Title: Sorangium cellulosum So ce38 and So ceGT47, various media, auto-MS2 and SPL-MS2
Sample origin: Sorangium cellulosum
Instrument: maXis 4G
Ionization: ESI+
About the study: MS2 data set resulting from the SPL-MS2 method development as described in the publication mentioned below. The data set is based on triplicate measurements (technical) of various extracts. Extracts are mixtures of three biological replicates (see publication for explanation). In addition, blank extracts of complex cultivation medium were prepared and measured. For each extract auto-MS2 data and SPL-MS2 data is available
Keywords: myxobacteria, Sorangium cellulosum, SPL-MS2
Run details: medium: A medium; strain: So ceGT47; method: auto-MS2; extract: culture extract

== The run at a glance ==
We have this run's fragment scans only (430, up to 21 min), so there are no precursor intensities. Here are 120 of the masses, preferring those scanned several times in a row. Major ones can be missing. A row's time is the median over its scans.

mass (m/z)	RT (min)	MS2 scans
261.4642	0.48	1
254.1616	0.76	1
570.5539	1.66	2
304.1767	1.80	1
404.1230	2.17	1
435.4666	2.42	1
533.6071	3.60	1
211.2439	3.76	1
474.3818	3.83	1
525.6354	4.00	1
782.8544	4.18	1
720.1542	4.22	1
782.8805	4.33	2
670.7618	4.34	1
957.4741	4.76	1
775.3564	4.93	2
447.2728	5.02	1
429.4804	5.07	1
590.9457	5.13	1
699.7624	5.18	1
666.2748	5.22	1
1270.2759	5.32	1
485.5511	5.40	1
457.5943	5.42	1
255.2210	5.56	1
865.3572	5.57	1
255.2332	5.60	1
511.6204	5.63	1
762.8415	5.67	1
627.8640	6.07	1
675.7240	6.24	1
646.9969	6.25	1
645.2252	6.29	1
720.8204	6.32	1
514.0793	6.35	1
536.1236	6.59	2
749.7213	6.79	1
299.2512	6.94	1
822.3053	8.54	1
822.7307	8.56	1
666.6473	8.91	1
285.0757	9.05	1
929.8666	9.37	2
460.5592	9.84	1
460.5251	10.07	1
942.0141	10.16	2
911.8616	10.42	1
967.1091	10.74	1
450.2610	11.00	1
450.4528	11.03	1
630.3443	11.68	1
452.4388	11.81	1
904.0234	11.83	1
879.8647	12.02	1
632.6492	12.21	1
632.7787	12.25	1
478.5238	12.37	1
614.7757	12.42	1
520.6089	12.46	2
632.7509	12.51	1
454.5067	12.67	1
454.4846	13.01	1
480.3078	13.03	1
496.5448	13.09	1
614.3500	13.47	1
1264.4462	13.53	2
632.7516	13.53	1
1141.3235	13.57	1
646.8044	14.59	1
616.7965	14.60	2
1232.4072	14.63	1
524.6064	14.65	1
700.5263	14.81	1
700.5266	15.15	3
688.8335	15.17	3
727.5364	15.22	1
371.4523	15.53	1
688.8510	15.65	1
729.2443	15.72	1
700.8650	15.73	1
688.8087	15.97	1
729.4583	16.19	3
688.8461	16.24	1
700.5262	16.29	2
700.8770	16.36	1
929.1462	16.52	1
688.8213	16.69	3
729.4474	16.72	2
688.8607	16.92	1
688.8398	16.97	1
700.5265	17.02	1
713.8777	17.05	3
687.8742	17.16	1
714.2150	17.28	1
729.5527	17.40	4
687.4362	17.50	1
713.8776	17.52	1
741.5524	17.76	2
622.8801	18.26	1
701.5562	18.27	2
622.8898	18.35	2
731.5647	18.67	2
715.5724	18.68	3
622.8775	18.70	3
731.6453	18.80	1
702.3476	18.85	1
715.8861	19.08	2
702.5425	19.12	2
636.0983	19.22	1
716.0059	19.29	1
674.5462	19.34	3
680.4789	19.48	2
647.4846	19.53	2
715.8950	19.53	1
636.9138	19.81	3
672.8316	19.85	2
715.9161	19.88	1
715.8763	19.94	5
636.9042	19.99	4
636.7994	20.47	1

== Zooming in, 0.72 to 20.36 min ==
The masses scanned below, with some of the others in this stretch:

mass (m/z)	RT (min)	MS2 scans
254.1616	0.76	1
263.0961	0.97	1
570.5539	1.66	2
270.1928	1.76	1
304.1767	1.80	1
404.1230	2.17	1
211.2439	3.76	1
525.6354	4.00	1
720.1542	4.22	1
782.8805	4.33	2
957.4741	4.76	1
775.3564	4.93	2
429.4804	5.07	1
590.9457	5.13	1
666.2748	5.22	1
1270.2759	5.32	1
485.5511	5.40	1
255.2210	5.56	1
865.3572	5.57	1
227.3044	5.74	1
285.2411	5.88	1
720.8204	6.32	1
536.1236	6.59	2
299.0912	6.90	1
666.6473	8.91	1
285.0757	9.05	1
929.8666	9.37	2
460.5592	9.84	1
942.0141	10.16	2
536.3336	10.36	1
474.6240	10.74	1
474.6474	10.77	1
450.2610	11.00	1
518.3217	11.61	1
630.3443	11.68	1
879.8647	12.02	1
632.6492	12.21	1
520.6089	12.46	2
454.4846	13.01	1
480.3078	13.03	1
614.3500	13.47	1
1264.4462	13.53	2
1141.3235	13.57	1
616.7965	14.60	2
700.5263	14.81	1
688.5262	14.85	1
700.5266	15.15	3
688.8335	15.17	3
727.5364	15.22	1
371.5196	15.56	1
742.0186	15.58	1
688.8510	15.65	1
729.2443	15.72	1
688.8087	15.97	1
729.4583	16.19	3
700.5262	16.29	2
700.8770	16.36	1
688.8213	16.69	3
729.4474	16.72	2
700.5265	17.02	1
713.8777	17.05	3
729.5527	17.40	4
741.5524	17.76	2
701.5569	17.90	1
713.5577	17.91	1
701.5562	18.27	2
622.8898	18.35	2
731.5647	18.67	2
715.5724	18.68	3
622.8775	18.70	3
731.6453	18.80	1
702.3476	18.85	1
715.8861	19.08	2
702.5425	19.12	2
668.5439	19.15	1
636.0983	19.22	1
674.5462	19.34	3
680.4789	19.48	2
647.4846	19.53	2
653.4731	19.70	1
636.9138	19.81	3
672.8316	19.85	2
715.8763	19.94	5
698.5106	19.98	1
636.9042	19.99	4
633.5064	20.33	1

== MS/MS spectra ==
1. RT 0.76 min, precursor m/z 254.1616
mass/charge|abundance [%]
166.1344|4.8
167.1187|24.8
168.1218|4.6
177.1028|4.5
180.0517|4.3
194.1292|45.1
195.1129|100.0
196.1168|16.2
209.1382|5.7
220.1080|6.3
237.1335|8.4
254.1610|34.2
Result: Tentatively Verpacamide A, NC(N)=NCCCC1NC(=O)C2CCCN2C1=O or a related isomer (C11H19N5O2, [M+H]+).
Fragment ions: 166.1344 C9H16N3+ loss of C2H4N2O2; 167.1187 C9H15N2O+ loss of C2H5N3O; 177.1028 C10H13N2O+ loss of CH7N3O; 194.1292 C10H16N3O+ loss of CH4N2O; 195.1129 C10H15N2O2+ loss of CH5N3; 209.1382 C10H17N4O+ loss of CH3NO; 237.1335 C11H17N4O2+ loss of NH3; 254.1610 C11H20N5O2+ (precursor)

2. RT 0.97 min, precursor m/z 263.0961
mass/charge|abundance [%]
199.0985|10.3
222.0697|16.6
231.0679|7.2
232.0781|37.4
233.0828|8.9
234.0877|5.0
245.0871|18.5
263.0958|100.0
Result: The ion is C12H15N4OS+.
Fragment ions: 199.0985 C11H11N4+ loss of CH4OS; 222.0697 C10H12N3OS+ loss of C2H3N; 232.0781 C11H12N4S+•; 245.0871 C12H13N4S+ loss of H2O; 263.0958 C12H15N4OS+ (precursor)

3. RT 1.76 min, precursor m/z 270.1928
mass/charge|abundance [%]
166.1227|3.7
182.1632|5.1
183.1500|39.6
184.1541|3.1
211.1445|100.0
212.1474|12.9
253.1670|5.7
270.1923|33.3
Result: Tentatively cyclo(L-Leu-Arg), CC(C)CC1NC(=O)C(CCCNC(=N)N)NC1=O or a related isomer (C12H23N5O2, [M+H]+). Likely class: Carboxylic acids and derivatives.
Fragment ions: 183.1500 C10H19N2O+ loss of C2H5N3O; 211.1445 C11H19N2O2+ loss of CH5N3; 253.1670 C12H21N4O2+ loss of NH3; 270.1923 C12H24N5O2+ (precursor)
Candidates for C12H23N5O2 [M+H]+, with the chance of each: cyclo(L-Leu-Arg), CC(C)CC1NC(=O)C(CCCNC(=N)N)NC1=O 36%; CCC(C)C1NC(=O)C(CCCNC(=N)N)NC1=O (in silico) 8%; other 56%

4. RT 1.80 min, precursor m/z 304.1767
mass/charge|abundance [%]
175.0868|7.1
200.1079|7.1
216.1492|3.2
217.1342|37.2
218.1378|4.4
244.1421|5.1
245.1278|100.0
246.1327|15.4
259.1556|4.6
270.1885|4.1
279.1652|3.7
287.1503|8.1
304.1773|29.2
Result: [M+H]+ of C15H21N5O2; probably N=C(N)NCCCC1NC(=O)C(Cc2ccccc2)NC1=O or a near isomer. Likely class: Carboxylic acids and derivatives.
Fragment ions: 175.0868 C10H11N2O+; 200.1079 C13H14NO+; 217.1342 C13H17N2O+ loss of C2H5N3O; 245.1278 C14H17N2O2+ loss of CH5N3; 259.1556 C14H19N4O+ loss of CH3NO; 287.1503 C15H19N4O2+ loss of NH3; 304.1773 C15H22N5O2+ (precursor)

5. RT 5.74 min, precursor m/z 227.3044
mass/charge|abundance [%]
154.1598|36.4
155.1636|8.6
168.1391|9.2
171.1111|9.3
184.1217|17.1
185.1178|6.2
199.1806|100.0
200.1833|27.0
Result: Not annotated.

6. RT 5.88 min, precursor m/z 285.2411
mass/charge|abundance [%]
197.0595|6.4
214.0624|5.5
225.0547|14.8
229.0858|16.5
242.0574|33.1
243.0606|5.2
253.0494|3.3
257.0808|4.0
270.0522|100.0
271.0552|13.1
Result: Ion formula probably C17H33O3+.

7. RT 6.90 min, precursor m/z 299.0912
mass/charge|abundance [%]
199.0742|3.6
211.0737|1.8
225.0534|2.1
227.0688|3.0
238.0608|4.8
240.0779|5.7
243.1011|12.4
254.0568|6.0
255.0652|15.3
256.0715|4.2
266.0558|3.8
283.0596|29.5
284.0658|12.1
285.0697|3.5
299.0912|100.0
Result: Ion C17H15O5+, likely [M+H]+ of C17H14O5; structure open.
Fragment ions: 199.0742 C13H11O2+; 211.0737 C14H11O2+ loss of C3H4O3; 225.0534 C14H9O3+ loss of C3H6O2; 227.0688 C14H11O3+ loss of C3H4O2; 238.0608 C15H10O3+•; 240.0779 C15H12O3+•; 243.1011 C15H15O3+ loss of C2O2; 254.0568 C15H10O4+•; 255.0652 C15H11O4+ loss of C2H4O; 266.0558 C16H10O4+•; 283.0596 C16H11O5+ loss of CH4; 299.0912 C17H15O5+ (precursor)
Candidates for C17H14O5 [M+H]+, with the chance of each: 3-(3,4-dimethoxyphenyl)-7-hydroxy-2H-chromen-2-one, COc1ccc(-c2cc3ccc(O)cc3oc2=O)cc1OC 15%; COc1cc2occ(-c3ccc(O)cc3)c(=O)c2cc1OC 7%; other 78%

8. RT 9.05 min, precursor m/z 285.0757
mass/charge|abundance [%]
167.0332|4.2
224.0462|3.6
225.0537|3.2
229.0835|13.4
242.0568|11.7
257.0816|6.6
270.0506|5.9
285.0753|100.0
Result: The ion is C16H13O5+.
Fragment ions: 167.0332 C8H7O4+; 224.0462 C14H8O3+•; 225.0537 C14H9O3+ loss of C2H4O2; 242.0568 C14H10O4+•; 257.0816 C15H13O4+ loss of CO; 270.0506 C15H10O5+•; 285.0753 C16H13O5+ (precursor)

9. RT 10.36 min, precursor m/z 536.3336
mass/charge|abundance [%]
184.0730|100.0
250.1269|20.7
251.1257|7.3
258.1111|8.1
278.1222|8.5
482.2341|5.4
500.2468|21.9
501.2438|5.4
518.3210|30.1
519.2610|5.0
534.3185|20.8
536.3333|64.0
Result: A weak lead: PC 18:1, C26H50NO8P, [M+H]+.
Fragment ions: 184.0730 C5H15NO4P+; 251.1257 C14H19O4+; 518.3210 C26H49NO7P+ loss of H2O; 536.3333 C26H51NO8P+ (precursor)

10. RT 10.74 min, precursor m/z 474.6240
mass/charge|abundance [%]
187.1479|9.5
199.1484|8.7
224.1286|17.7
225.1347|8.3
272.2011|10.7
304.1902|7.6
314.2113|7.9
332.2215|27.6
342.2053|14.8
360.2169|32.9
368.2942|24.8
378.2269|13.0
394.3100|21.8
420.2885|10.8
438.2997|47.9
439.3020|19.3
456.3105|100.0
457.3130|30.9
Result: Unknown.

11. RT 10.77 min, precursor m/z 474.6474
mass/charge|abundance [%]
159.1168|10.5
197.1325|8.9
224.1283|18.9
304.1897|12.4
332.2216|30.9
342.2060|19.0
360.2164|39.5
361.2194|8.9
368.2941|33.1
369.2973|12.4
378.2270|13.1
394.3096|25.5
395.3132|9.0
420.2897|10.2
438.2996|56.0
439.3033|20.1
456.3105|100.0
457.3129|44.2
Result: Small ions: 159.1168 C12H15+.

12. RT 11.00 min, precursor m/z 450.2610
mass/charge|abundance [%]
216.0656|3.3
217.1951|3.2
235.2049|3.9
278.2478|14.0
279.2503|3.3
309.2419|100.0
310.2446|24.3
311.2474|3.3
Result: Level 3: LPE 16:2 | C21H40NO7P | [M+H]+. Double-bond position and branching are not determined.
Fragment ions: 278.2478 C18H32NO+; 309.2419 C19H33O3+

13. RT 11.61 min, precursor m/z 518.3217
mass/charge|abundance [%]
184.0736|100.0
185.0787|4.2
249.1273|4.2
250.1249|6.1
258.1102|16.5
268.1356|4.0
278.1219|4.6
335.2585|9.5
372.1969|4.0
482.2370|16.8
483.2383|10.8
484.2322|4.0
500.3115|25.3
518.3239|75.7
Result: A weak lead: LPC 18:3, C26H48NO7P, [M+H]+.
Fragment ions: 184.0736 C5H15NO4P+; 249.1273 C18H17O+; 258.1102 C8H21NO6P+; 335.2585 C21H35O3+; 500.3115 C26H47NO6P+ loss of H2O; 518.3239 C26H49NO7P+ (precursor)

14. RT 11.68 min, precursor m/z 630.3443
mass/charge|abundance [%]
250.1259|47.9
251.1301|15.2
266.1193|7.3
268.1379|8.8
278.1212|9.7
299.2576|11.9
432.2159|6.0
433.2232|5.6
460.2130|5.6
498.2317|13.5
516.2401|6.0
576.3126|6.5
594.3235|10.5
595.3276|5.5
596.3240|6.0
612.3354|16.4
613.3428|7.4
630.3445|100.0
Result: The ion is C35H52NO7S+. Likely class: Azoles.
Fragment ions: 250.1259 C14H20NOS+; 299.2576 C18H35O3+; 460.2130 C25H34NO5S+; 498.2317 C28H36NO5S+; 516.2401 C28H38NO6S+; 576.3126 C35H46NO4S+ loss of 3 H2O; 594.3235 C35H48NO5S+ loss of 2 H2O; 612.3354 C35H50NO6S+ loss of H2O; 613.3428 C35H51NO6S+•; 630.3445 C35H52NO7S+ (precursor)

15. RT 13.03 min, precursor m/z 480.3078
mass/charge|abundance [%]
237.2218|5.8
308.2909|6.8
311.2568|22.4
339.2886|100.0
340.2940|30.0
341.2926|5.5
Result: LPE 18:1, C23H46NO7P, [M+H]+; lysophosphatidylethanolamine by its class-specific fragments. Double-bond position and branching are not determined.
Fragment ions: 237.2218 C16H29O+; 311.2568 C19H35O3+; 339.2886 C21H39O3+

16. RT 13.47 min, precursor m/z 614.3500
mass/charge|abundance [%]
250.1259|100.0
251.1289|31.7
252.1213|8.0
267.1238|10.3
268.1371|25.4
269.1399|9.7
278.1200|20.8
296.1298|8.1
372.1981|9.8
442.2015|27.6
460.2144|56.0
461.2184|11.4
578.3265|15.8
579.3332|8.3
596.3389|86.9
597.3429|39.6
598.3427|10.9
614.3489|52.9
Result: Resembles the [M+H]+ spectrum of Thuggacin A (CC=C(C)C=C(C)C(O)C(C)C(O)C(O)C1CC=CC=CC(O)CC(O)C(C)c2nc(cs2)C=C(CCCCCC)C(=O)O1, m/z 632.3616); the precursor differs by -H2O. 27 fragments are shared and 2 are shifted. Ion formula C35H52NO6S+. Most simply water lost: an anhydro form, or an in-source dehydration ion of the same compound, position undetermined. Treat the relationship as a lead only.
Fragment ions: 250.1259 C14H20NOS+; 252.1213 C13H18NO4+; 267.1238 C14H19O5+; 268.1371 C14H22NO2S+; 278.1200 C15H20NO2S+; 372.1981 C22H30NO2S+; 442.2015 C25H32NO4S+; 460.2144 C25H34NO5S+; 578.3265 C35H48NO4S+ loss of 2 H2O; 596.3389 C35H50NO5S+ loss of H2O; 614.3489 C35H52NO6S+ (precursor)

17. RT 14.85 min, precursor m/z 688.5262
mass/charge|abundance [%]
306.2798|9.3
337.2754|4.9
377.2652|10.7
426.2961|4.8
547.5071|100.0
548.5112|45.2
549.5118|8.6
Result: The ion is C38H75NO7P+. Likely class: Glycerophospholipids.
Fragment ions: 306.2798 C20H36NO+; 337.2754 C21H37O3+; 426.2961 C20H45NO6P+; 547.5071 C36H67O3+

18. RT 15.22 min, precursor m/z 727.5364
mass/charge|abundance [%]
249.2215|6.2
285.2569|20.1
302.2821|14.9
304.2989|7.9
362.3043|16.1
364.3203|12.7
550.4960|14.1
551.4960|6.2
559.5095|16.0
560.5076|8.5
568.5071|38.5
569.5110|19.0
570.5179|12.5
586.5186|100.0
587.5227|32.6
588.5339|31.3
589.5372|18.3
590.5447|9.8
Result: Ion C40H76N2O7P+, likely [M+H]+ of C40H75N2O7P; structure open. Likely class: Organic phosphoric acids and derivatives.
Fragment ions: 249.2215 C17H29O+; 285.2569 C21H33+; 304.2989 C21H38N+; 362.3043 C23H40NO2+; 364.3203 C23H42NO2+; 568.5071 C38H66NO2+; 586.5186 C38H68NO3+; 588.5339 C38H70NO3+

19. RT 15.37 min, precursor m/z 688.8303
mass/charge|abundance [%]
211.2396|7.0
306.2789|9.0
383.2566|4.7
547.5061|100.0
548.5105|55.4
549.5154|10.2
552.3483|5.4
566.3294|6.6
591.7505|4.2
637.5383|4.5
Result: Likely inorganic or metal-containing ion.

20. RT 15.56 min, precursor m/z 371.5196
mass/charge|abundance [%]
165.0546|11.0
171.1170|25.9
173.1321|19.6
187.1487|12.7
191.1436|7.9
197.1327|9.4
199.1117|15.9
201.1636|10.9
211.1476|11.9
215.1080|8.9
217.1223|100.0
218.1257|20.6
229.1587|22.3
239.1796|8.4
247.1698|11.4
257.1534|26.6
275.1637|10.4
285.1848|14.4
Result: Small ions: 171.1170 C13H15+.

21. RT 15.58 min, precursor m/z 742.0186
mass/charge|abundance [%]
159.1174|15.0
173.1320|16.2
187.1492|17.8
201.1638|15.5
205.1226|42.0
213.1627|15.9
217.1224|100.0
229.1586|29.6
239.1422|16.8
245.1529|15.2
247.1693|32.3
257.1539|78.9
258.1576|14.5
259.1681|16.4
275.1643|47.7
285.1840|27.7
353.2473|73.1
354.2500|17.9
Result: Small ions: 173.1320 C13H17+, 159.1174 C12H15+.

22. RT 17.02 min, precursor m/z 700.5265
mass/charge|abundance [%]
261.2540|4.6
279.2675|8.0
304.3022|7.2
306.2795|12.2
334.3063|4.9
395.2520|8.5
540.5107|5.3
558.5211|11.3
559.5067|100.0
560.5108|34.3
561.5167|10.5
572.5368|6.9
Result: Ion C39H75NO7P+, likely [M+H]+ of C39H74NO7P; structure open. Likely class: Glycerophospholipids.
Fragment ions: 279.2675 C19H35O+; 306.2795 C20H36NO+; 559.5067 C37H67O3+

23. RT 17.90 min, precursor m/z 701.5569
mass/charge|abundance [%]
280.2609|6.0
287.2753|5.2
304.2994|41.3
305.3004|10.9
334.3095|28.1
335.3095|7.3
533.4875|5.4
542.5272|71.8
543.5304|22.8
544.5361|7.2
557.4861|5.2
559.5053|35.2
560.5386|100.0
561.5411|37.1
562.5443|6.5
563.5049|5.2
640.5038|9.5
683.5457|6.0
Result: A weak lead: PE-Cer 37:2;O2, C39H77N2O6P, [M+H]+.
Fragment ions: 287.2753 C21H35+; 304.2994 C21H38N+; 334.3095 C22H40NO+; 542.5272 C37H68NO+; 560.5386 C37H70NO2+; 640.5038 C37H71NO5P+ loss of C2H7NO; 683.5457 C39H76N2O5P+ loss of H2O

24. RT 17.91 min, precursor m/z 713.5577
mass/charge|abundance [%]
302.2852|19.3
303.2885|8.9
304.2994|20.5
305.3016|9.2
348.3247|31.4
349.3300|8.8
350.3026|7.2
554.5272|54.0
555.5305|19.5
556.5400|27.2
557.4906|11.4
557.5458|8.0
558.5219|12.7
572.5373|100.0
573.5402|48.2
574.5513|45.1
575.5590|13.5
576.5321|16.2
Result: The ion is C40H78N2O6P+.
Fragment ions: 302.2852 C21H36N+; 304.2994 C21H38N+; 348.3247 C23H42NO+; 350.3026 C22H40NO2+; 554.5272 C38H68NO+; 558.5219 C37H68NO2+; 576.5321 C37H70NO3+

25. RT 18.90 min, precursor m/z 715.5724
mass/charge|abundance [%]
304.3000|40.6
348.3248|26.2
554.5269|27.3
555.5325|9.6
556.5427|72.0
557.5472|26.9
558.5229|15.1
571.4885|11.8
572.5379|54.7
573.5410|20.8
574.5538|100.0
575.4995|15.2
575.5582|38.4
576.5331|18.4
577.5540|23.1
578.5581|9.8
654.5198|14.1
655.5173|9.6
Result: Ion C40H80N2O6P+, likely [M+H]+ of C40H79N2O6P; structure open. Likely class: Organic phosphoric acids and derivatives.
Fragment ions: 304.3000 C21H38N+; 348.3248 C23H42NO+; 554.5269 C38H68NO+; 556.5427 C38H70NO+; 558.5229 C37H68NO2+; 572.5379 C38H70NO2+; 574.5538 C38H72NO2+; 576.5331 C37H70NO3+; 654.5198 C38H73NO5P+ loss of C2H7NO; 655.5173 C37H72N2O5P+ loss of C3H8O

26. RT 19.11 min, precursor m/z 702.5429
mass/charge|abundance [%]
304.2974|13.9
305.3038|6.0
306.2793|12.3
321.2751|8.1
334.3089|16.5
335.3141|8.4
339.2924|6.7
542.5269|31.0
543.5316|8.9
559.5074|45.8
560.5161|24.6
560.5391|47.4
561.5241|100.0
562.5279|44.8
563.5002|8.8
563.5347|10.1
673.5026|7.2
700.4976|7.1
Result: Ion C39H77NO7P+, likely [M+H]+ of C39H76NO7P; structure open. Likely class: Glycerophospholipids.
Fragment ions: 306.2793 C20H36NO+; 334.3089 C22H40NO+; 542.5269 C37H68NO+; 559.5074 C37H67O3+; 560.5161 C33H71NO3P+; 560.5391 C37H70NO2+; 561.5241 C37H69O3+; 563.5002 C36H67O4+

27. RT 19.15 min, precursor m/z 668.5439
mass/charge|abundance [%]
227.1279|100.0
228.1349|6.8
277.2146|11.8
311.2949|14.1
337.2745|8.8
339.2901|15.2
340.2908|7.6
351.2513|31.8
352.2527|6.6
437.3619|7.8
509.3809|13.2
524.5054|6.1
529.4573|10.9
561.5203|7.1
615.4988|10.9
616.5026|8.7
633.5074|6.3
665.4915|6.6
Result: Ion formula probably C39H74NO7+.
Fragment ions: 227.1279 C12H19O4+; 277.2146 C18H29O2+; 311.2949 C20H39O2+; 337.2745 C21H37O3+; 339.2901 C21H39O3+; 351.2513 C21H35O4+; 437.3619 C27H49O4+; 509.3809 C30H53O6+; 524.5054 C33H66NO3+; 561.5203 C37H69O3+; 615.4988 C39H67O5+ loss of 2 H2O + NH3; 633.5074 C39H69O6+ loss of H2O + NH3

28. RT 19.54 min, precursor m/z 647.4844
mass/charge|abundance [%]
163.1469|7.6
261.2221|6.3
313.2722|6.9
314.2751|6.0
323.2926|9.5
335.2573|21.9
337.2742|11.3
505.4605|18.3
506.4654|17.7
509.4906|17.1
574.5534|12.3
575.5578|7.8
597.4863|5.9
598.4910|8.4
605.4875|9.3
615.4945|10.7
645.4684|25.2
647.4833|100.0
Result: Candidate ion formulas, none certain: C39H67O7+ 0.58. If right, neutral C39H66O7, [M+H]+. If C39H67O7+: assigned product ions: 505.4605 C33H61O3+, 337.2742 C21H37O3+, 335.2573 C21H35O3+, 323.2926 C21H39O2+, 313.2722 C19H37O3+, 261.2221 C18H29O+, 163.1469 C12H19+.

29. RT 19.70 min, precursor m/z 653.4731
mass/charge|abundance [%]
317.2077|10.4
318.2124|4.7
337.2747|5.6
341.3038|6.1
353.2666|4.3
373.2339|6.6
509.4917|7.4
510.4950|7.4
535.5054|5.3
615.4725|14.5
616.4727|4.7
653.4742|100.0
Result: Ion formula probably C34H70O9P+.
Fragment ions: 337.2747 C21H37O3+; 341.3038 C21H41O3+; 353.2666 C21H37O4+; 373.2339 C16H38O7P+; 509.4917 C33H65O3+; 653.4742 C34H70O9P+ (precursor)

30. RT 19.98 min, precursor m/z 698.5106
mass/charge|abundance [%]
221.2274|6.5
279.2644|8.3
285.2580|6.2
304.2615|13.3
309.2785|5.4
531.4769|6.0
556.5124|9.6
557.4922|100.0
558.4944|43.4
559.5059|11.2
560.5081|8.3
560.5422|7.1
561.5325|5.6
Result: Ion C39H73NO7P+, likely [M+H]+ of C39H72NO7P; structure open. Likely class: Glycerophospholipids.
Fragment ions: 221.2274 C16H29+; 285.2580 C21H33+; 304.2615 C20H34NO+; 309.2785 C20H37O2+; 531.4769 C35H63O3+; 557.4922 C37H65O3+; 559.5059 C37H67O3+; 560.5422 C37H70NO2+

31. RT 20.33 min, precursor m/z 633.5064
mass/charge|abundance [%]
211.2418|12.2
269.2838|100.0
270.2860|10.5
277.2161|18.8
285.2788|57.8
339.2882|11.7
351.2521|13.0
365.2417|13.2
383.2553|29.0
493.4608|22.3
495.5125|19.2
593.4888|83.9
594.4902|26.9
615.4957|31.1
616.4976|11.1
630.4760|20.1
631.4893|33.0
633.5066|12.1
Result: Ion formula probably C39H69O6+. The call may need more than this one scan.
Fragment ions: 211.2418 C15H31+; 269.2838 C18H37O+; 277.2161 C18H29O2+; 285.2788 C18H37O2+; 339.2882 C21H39O3+; 351.2521 C21H35O4+; 493.4608 C32H61O3+; 615.4957 C39H67O5+ loss of H2O; 633.5066 C39H69O6+ (precursor)

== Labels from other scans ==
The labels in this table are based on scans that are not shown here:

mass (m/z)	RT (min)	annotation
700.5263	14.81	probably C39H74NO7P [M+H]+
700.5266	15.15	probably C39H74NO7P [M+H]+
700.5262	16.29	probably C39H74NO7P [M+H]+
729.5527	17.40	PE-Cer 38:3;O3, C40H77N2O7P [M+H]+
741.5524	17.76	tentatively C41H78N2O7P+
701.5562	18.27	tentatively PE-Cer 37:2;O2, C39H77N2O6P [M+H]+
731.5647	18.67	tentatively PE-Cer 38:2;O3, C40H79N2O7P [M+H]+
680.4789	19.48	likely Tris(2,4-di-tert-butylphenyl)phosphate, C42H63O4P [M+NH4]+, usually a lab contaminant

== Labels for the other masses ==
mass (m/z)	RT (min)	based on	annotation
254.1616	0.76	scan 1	tentatively Verpacamide A or an isomer, C11H19N5O2 [M+H]+
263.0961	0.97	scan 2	C12H15N4OS+
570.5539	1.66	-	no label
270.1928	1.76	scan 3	tentatively cyclo(L-Leu-Arg) or an isomer, C12H23N5O2 [M+H]+
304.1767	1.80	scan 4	likely N=C(N)NCCCC1NC(=O)C(Cc2ccccc2)NC1=O or an isomer, C15H21N5O2 [M+H]+
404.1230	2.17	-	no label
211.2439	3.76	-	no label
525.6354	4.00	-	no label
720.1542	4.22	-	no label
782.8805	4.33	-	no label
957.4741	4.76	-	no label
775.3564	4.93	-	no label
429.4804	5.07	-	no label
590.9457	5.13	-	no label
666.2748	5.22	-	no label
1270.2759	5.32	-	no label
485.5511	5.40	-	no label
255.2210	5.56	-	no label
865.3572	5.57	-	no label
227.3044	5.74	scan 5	no label
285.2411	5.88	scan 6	tentatively C17H33O3+
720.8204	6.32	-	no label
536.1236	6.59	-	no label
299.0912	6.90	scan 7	probably C17H14O5 [M+H]+
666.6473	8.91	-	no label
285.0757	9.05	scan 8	C16H13O5+
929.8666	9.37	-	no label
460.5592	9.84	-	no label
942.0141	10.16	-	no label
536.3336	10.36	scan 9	tentatively PC 18:1, C26H50NO8P [M+H]+
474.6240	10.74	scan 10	no label
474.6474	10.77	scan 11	no label
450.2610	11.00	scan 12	LPE 16:2, C21H40NO7P [M+H]+
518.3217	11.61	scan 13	tentatively LPC 18:3, C26H48NO7P [M+H]+
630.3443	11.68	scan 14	C35H52NO7S+
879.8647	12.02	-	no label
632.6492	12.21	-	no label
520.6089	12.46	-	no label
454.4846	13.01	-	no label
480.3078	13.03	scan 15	LPE 18:1, C23H46NO7P [M+H]+
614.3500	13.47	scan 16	C35H52NO6S+
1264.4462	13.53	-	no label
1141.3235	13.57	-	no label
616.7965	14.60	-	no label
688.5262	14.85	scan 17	C38H75NO7P+
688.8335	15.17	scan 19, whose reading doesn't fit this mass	no label
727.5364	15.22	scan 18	probably C40H75N2O7P [M+H]+
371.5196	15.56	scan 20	no label
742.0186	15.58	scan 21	no label
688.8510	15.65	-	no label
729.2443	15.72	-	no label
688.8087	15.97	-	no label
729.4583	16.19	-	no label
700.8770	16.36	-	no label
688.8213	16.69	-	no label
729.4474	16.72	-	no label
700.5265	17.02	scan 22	probably C39H74NO7P [M+H]+
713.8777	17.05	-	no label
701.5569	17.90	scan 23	tentatively PE-Cer 37:2;O2, C39H77N2O6P [M+H]+
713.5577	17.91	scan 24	C40H78N2O6P+
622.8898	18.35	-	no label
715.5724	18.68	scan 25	probably C40H79N2O6P [M+H]+
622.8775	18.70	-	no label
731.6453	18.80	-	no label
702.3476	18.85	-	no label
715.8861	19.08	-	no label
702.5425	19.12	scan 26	probably C39H76NO7P [M+H]+
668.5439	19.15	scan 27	tentatively C39H74NO7+
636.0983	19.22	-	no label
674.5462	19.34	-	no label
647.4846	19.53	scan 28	no label
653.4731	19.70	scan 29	tentatively C34H70O9P+
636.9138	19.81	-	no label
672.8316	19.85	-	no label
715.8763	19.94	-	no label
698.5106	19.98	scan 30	probably C39H72NO7P [M+H]+
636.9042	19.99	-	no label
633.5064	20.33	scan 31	tentatively C39H69O6+